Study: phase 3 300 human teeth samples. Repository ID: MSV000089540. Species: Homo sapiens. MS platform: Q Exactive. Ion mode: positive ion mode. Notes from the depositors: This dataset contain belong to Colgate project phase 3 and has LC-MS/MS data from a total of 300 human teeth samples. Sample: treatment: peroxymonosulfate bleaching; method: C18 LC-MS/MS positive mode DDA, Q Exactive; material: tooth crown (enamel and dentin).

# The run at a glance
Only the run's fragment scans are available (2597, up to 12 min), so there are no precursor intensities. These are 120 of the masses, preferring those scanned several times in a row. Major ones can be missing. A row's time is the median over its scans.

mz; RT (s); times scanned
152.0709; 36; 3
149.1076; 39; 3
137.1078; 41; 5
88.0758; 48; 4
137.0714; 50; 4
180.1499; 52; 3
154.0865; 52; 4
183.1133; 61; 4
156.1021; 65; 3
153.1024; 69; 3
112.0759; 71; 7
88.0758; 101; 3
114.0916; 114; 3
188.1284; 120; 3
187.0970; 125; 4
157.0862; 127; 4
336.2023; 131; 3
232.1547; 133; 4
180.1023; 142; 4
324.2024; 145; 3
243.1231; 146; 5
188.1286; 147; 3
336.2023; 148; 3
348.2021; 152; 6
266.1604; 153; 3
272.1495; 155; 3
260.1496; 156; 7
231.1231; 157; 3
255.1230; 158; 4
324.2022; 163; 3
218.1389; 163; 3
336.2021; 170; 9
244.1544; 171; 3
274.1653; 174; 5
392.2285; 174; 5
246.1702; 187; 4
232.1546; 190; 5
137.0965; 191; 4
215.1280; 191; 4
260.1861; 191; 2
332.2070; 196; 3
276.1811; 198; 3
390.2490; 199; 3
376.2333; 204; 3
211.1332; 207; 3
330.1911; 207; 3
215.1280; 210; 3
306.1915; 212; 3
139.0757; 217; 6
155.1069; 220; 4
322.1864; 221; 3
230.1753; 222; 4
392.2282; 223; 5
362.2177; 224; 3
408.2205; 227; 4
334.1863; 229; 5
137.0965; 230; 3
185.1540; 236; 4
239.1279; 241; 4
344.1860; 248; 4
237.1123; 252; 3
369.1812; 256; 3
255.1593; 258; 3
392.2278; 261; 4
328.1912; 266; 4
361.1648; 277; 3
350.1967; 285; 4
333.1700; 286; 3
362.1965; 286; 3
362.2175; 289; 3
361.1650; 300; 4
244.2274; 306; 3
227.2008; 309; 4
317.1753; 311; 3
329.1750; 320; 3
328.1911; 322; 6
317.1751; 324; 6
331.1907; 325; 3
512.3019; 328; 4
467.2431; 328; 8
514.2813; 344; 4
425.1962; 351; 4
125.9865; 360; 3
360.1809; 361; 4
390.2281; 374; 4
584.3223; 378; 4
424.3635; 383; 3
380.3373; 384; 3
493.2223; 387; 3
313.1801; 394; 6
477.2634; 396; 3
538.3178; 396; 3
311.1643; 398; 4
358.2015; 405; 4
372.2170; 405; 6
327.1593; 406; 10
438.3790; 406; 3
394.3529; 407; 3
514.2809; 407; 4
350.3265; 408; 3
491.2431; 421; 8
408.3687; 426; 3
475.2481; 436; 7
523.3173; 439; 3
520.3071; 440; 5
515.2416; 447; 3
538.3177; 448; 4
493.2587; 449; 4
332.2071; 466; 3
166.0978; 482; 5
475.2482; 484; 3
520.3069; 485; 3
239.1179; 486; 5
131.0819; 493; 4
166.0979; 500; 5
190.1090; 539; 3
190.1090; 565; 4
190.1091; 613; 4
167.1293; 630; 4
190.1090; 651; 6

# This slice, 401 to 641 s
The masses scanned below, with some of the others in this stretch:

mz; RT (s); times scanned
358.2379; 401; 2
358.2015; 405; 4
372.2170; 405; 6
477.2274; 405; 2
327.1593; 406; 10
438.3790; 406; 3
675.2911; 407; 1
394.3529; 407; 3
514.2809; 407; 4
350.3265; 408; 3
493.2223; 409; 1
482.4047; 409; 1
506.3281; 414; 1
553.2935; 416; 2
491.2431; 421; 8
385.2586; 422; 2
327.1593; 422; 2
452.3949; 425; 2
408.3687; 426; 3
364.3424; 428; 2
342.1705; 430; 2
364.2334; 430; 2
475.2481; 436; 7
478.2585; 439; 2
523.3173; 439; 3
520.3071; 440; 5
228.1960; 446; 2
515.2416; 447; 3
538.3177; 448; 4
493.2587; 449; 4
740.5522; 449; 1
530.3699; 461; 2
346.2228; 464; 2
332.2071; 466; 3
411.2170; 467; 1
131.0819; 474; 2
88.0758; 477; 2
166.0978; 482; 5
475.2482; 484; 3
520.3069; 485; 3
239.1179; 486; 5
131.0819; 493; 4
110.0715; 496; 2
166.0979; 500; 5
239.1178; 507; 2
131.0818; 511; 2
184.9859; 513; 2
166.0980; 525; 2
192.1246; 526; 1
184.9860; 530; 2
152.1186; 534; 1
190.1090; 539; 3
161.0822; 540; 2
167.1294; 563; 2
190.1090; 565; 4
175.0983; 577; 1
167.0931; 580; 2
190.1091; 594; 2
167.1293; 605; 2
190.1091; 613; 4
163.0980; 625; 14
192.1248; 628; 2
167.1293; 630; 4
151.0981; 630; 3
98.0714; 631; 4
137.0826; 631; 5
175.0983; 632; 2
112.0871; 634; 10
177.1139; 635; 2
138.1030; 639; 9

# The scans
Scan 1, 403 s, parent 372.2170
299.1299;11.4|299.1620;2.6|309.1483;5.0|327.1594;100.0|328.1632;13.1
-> Mass differences fit C2H7N to 327.1594. Ion formula probably C22H30NO4+. Confidence 0.69.

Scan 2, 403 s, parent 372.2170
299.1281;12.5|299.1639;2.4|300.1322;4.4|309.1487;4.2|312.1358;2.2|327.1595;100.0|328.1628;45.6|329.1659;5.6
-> Mass differences fit C2H7N to 327.1595. Ion formula probably C22H30NO4+. Confidence 0.69.

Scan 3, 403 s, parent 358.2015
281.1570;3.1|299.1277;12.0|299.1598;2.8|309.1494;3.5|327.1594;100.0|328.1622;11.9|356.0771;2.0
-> Mass differences fit CH5N to 327.1594, C3H9N to 299.1277. Ion formula probably C21H28NO4+. Confidence 0.62.

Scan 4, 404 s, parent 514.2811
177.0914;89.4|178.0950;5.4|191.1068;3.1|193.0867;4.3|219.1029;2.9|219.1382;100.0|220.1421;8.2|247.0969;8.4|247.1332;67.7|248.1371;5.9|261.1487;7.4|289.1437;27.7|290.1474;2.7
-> Ion formula probably C29H40NO7+. Confidence 0.60.
Structure candidates for C29H36O7 [M+NH4]+, most likely first: CCCc1c(OCCCOc2ccc(C(C)=O)c(O)c2CC2CC2)ccc2c1OC(C(=O)OC)CC2, p=0.04; C=CCc1c(OCCCOc2ccc3c(c2CCC)OC(C(=O)OC)CC3)ccc(C(C)=O)c1OC, p=0.04; CCCc1c(OCCCOc2ccc(C(C)=O)c(OC)c2CC2CC2)ccc2c1OC(C(=O)O)CC2, p=0.03; none of these, p=0.89

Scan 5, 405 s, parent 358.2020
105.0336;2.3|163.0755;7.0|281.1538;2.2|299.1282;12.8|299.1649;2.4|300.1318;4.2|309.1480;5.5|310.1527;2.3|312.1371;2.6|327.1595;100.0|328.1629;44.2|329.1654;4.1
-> Mass differences fit CH5N to 327.1595, C3H9N to 299.1282. Ion formula probably C21H28NO4+. Confidence 0.62.

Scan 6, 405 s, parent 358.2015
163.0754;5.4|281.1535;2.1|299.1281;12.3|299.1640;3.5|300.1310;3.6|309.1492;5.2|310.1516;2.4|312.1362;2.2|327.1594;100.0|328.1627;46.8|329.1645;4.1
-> Mass differences fit CH5N to 327.1594, C3H9N to 299.1281. Ion formula probably C21H28NO4+. Confidence 0.62.

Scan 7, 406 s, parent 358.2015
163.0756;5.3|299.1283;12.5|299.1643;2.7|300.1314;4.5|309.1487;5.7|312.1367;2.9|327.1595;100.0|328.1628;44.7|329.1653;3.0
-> Mass differences fit CH5N to 327.1595, C3H9N to 299.1283. Ion formula probably C21H28NO4+. Confidence 0.62.

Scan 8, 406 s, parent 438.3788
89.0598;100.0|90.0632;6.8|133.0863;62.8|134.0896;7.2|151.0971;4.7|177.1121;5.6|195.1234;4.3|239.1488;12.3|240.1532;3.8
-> C23H52NO6+; most likely C23H48O6 as [M+NH4]+. No structure assigned. Confidence 0.90. Likely class: Organooxygen compounds.
Structure candidates for C23H48O6 [M+NH4]+, most likely first: 2-[2-[2-[2-(2-tridecoxyethoxy)ethoxy]ethoxy]ethoxy]ethanol, CCCCCCCCCCCCCOCCOCCOCCOCCOCCO, p=0.13; CCCCCCCCCCCC(C)OCCOCCOCCOCCOCCO (in silico), p=0.08; CCCCCCCC(CCCCC)OCCOCCOCCOCCOCCO, p=0.03; none of these, p=0.76

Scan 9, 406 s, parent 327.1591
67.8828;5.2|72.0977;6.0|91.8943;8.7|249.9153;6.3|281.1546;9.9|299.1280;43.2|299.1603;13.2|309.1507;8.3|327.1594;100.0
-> Mass differences fit C2H4 to 299.1280, CH2O2 to 281.1546. C20H23O4+; most likely C20H22O4 as [M+H]+. No structure assigned. This scan alone may not settle the call. Confidence 0.80.

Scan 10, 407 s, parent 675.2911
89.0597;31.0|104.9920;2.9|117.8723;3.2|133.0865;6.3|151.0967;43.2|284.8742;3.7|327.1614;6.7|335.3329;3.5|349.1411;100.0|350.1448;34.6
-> Appears at about the same time as scan 9, and the two masses fit one molecule, C20H22O4, as [M+H]+ there and [2M+Na]+ here. From this scan alone: Fragments with one fitting formula: 151.0967 C6H15O4+, 133.0865 C6H13O3+, 89.0597 C4H9O2+. Commonly read as 89.0597 (polyethylene glycol unit), though other structures fit. Candidate ion formulas, none certain: C37H43N2O10+ 0.14.

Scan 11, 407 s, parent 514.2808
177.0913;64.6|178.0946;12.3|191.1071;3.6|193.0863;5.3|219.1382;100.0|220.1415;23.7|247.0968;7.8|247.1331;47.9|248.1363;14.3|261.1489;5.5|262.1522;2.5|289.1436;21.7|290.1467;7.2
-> [M+NH4]+ of C29H36O7; probably C=C(C)C(=O)OCCOCCOc1ccc(C(C)(C)c2ccc(OCCOC(=O)C(=C)C)cc2)cc1 or a near isomer. This scan alone may not settle the call. Confidence 0.79.
Structure candidates for C29H36O7 [M+NH4]+, most likely first: C=C(C)C(=O)OCCOCCOc1ccc(C(C)(C)c2ccc(OCCOC(=O)C(=C)C)cc2)cc1, p=0.36; none of these, p=0.64

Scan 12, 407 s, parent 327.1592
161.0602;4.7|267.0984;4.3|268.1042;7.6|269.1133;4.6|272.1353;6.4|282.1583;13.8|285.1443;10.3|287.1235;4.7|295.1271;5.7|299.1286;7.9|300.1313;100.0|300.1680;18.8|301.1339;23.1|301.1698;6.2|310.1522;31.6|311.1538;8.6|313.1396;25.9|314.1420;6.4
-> Reads as metal adduct ion. Confidence 0.55.

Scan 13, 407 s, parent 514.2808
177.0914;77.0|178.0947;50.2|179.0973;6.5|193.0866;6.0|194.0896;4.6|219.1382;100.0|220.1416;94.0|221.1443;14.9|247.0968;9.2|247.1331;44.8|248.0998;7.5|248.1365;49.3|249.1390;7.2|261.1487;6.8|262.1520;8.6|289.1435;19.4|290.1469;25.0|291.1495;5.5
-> [M+NH4]+ of C29H36O7; probably C=C(C)C(=O)OCCOCCOc1ccc(C(C)(C)c2ccc(OCCOC(=O)C(=C)C)cc2)cc1 or a near isomer. This scan alone may not settle the call. Confidence 0.82.
Structure candidates for C29H36O7 [M+NH4]+, most likely first: C=C(C)C(=O)OCCOCCOc1ccc(C(C)(C)c2ccc(OCCOC(=O)C(=C)C)cc2)cc1, p=0.36; none of these, p=0.64

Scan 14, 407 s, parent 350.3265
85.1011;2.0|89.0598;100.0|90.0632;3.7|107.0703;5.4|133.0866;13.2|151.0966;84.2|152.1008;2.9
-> [M+NH4]+ of C19H40O4; a weak lead is 2-[2-(2-tridecoxyethoxy)ethoxy]ethanol, CCCCCCCCCCCCCOCCOCCOCCO or something close to it. Confidence 0.50.

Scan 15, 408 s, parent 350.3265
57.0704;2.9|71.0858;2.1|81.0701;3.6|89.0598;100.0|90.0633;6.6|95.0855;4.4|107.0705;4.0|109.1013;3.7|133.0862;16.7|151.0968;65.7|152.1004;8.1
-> [M+NH4]+ of C19H40O4; a weak lead is 2-[2-(2-tridecoxyethoxy)ethoxy]ethanol, CCCCCCCCCCCCCOCCOCCOCCO or something close to it. Confidence 0.50.

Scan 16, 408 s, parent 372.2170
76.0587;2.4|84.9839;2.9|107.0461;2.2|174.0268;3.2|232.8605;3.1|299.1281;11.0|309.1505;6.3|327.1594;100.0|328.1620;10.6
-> Mass differences fit C2H7N to 327.1594. Ion formula probably C22H30NO4+. Confidence 0.69.

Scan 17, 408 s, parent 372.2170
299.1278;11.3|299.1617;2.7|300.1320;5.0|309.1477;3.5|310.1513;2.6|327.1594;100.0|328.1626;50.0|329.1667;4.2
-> Mass differences fit C2H7N to 327.1594. Ion formula probably C22H30NO4+. Confidence 0.69.

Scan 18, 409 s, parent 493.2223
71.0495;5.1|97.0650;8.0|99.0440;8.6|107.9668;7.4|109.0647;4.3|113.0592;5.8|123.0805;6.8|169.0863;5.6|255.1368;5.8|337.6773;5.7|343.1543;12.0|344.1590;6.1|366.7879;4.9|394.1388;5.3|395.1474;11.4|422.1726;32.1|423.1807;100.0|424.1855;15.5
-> Fragments with one fitting formula: 99.0440 C5H7O2+, 97.0650 C6H9O+, 71.0495 C4H7O+.

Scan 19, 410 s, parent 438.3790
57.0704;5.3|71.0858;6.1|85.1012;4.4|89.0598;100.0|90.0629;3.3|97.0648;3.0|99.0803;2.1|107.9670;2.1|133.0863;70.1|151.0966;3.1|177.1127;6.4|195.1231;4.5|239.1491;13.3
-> C23H52NO6+; most likely C23H48O6 as [M+NH4]+. No structure assigned. Confidence 0.88.
Structure candidates for C23H48O6 [M+NH4]+, most likely first: 2-[2-[2-[2-(2-tridecoxyethoxy)ethoxy]ethoxy]ethoxy]ethanol, CCCCCCCCCCCCCOCCOCCOCCOCCOCCO, p=0.13; CCCCCCCCCCCC(C)OCCOCCOCCOCCOCCO (in silico), p=0.08; CCCCCCCC(CCCCC)OCCOCCOCCOCCOCCO, p=0.03; none of these, p=0.76

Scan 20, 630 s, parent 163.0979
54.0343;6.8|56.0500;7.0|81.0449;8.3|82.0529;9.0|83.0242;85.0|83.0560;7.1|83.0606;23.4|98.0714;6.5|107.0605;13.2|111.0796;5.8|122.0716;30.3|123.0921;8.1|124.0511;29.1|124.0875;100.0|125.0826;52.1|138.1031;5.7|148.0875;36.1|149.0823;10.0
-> Ion formula C8H11N4+; adduct and structure open. Confidence 0.98.

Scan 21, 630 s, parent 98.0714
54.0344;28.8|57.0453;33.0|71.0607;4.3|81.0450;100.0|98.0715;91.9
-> Ion formula C4H8N3+; adduct and structure open. Confidence 1.00.

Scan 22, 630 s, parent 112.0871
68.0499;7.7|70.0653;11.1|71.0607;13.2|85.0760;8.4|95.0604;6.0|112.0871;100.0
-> Betazole, C5H9N3, [M+H]+, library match (level 2). SMILES NCCc1cc[nH]n1

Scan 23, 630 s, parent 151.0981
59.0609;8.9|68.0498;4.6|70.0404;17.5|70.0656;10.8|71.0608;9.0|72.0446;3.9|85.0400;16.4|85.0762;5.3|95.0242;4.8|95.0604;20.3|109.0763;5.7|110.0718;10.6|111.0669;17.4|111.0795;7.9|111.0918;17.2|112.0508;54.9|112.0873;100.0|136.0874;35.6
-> Ion formula C7H11N4+; adduct and structure open. Confidence 0.98.

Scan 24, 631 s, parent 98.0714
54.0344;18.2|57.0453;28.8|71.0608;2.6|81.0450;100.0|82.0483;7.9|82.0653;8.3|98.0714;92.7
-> Ion formula C4H8N3+; adduct and structure open. Confidence 1.00.

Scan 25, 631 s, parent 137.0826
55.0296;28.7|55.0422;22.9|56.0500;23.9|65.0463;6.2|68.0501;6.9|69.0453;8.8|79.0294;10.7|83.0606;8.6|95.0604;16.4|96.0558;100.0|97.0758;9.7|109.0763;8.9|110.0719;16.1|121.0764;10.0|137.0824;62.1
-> Ion formula C6H9N4+; adduct and structure open. Confidence 0.99.

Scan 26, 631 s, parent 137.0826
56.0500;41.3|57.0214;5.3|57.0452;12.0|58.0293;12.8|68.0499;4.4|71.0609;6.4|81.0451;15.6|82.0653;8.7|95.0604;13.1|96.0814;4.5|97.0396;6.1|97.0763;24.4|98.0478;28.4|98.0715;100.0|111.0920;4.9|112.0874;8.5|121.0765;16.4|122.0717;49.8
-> Ion formula C6H9N4+; adduct and structure open. Confidence 0.99.

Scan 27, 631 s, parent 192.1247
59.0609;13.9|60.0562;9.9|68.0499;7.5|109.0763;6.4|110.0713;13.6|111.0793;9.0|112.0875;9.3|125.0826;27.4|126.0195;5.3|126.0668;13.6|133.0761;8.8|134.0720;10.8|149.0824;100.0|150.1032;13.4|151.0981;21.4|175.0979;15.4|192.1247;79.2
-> Ion formula C9H14N5+; adduct and structure open. Confidence 0.98.

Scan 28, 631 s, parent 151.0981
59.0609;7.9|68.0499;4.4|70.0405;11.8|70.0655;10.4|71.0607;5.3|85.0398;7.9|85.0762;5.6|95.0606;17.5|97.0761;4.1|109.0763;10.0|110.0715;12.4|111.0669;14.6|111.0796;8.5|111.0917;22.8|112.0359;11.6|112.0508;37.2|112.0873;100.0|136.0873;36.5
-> Ion formula C7H11N4+; adduct and structure open. Confidence 0.98.

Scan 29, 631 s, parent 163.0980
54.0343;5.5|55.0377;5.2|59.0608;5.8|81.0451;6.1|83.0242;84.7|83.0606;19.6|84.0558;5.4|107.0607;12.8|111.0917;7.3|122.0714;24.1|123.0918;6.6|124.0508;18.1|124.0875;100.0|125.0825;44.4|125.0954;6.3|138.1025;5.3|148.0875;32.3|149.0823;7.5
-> Ion formula C8H11N4+; adduct and structure open. Confidence 0.98.

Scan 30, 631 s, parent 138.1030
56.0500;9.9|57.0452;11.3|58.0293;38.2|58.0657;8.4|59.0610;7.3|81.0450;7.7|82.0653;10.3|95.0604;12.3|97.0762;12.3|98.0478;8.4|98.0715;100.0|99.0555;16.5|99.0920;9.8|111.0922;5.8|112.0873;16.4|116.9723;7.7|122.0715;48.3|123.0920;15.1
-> Ion formula C7H12N3+; adduct and structure open. Confidence 0.99.

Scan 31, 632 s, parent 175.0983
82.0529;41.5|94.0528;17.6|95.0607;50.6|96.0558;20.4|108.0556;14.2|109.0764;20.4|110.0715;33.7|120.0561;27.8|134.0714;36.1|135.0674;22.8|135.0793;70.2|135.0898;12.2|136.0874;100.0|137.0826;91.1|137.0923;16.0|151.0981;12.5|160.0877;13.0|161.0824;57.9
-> Ion formula C9H11N4+; adduct and structure open. May be an in-source fragment. Confidence 0.94.

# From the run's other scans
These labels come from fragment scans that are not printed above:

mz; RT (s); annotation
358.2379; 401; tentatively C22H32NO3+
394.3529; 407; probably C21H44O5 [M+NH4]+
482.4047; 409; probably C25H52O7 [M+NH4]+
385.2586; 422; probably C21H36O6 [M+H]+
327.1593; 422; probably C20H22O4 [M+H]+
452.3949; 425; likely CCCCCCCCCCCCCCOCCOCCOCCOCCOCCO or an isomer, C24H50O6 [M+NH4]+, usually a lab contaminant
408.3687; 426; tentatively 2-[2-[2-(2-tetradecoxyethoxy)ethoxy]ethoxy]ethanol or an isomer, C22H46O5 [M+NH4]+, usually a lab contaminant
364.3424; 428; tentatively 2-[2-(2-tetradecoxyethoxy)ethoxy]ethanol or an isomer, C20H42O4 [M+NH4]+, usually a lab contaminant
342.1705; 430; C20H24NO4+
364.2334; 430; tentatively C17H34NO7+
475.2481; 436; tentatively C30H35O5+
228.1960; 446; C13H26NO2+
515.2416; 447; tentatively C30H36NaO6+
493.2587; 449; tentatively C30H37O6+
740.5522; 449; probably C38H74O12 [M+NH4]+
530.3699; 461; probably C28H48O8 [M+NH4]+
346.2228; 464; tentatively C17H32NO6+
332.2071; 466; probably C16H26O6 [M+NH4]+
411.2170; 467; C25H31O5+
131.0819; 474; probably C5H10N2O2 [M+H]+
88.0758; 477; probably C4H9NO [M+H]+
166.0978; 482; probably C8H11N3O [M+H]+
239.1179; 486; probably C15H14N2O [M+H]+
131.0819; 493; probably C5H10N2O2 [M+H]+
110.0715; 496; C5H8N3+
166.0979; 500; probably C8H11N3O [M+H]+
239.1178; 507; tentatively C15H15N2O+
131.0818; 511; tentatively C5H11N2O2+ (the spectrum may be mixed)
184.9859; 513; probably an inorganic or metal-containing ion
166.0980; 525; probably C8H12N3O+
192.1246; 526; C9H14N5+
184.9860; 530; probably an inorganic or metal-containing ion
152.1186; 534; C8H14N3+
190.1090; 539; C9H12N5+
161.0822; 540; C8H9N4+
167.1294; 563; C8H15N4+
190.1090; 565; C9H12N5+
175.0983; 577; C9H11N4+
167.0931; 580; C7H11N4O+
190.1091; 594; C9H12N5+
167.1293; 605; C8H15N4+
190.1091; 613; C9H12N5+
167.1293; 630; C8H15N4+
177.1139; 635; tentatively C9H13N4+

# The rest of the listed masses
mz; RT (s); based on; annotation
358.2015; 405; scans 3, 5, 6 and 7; tentatively C21H28NO4+
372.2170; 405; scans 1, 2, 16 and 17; tentatively C22H30NO4+
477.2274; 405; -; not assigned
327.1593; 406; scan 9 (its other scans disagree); probably C20H22O4 [M+H]+
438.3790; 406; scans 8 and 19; probably C23H48O6 [M+NH4]+
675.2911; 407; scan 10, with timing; probably [2M+Na]+ of the molecule that gives 327.1593 (C20H22O4)
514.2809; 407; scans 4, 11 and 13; likely C=C(C)C(=O)OCCOCCOc1ccc(C(C)(C)c2ccc(OCCOC(=O)C(=C)C)cc2)cc1 or an isomer, C29H36O7 [M+NH4]+, usually a lab contaminant
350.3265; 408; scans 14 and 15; tentatively 2-[2-(2-tridecoxyethoxy)ethoxy]ethanol or an isomer, C19H40O4 [M+NH4]+, usually a lab contaminant
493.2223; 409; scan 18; not assigned
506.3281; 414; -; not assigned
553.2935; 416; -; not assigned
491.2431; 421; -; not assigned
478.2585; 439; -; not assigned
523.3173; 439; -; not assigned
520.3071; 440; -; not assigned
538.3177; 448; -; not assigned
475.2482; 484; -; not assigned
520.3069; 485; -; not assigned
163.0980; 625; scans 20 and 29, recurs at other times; C8H11N4+ (perhaps background, or a peak's tail)
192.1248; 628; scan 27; C9H14N5+
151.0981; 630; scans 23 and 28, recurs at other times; C7H11N4+ (perhaps background, or a peak's tail)
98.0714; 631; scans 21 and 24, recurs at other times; C4H8N3+ (perhaps background, or a peak's tail)
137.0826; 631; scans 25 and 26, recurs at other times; C6H9N4+ (perhaps background, or a peak's tail)
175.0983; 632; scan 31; C9H11N4+
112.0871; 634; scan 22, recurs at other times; putatively Betazole, C5H9N3 [M+H]+ (perhaps background, or a peak's tail)
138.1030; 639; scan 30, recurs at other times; C7H12N3+ (perhaps background, or a peak's tail)

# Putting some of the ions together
- At 406 s, 2 masses probably come from one molecule, C20H22O4: 327.1593 [M+H]+ and 675.2911 [2M+Na]+.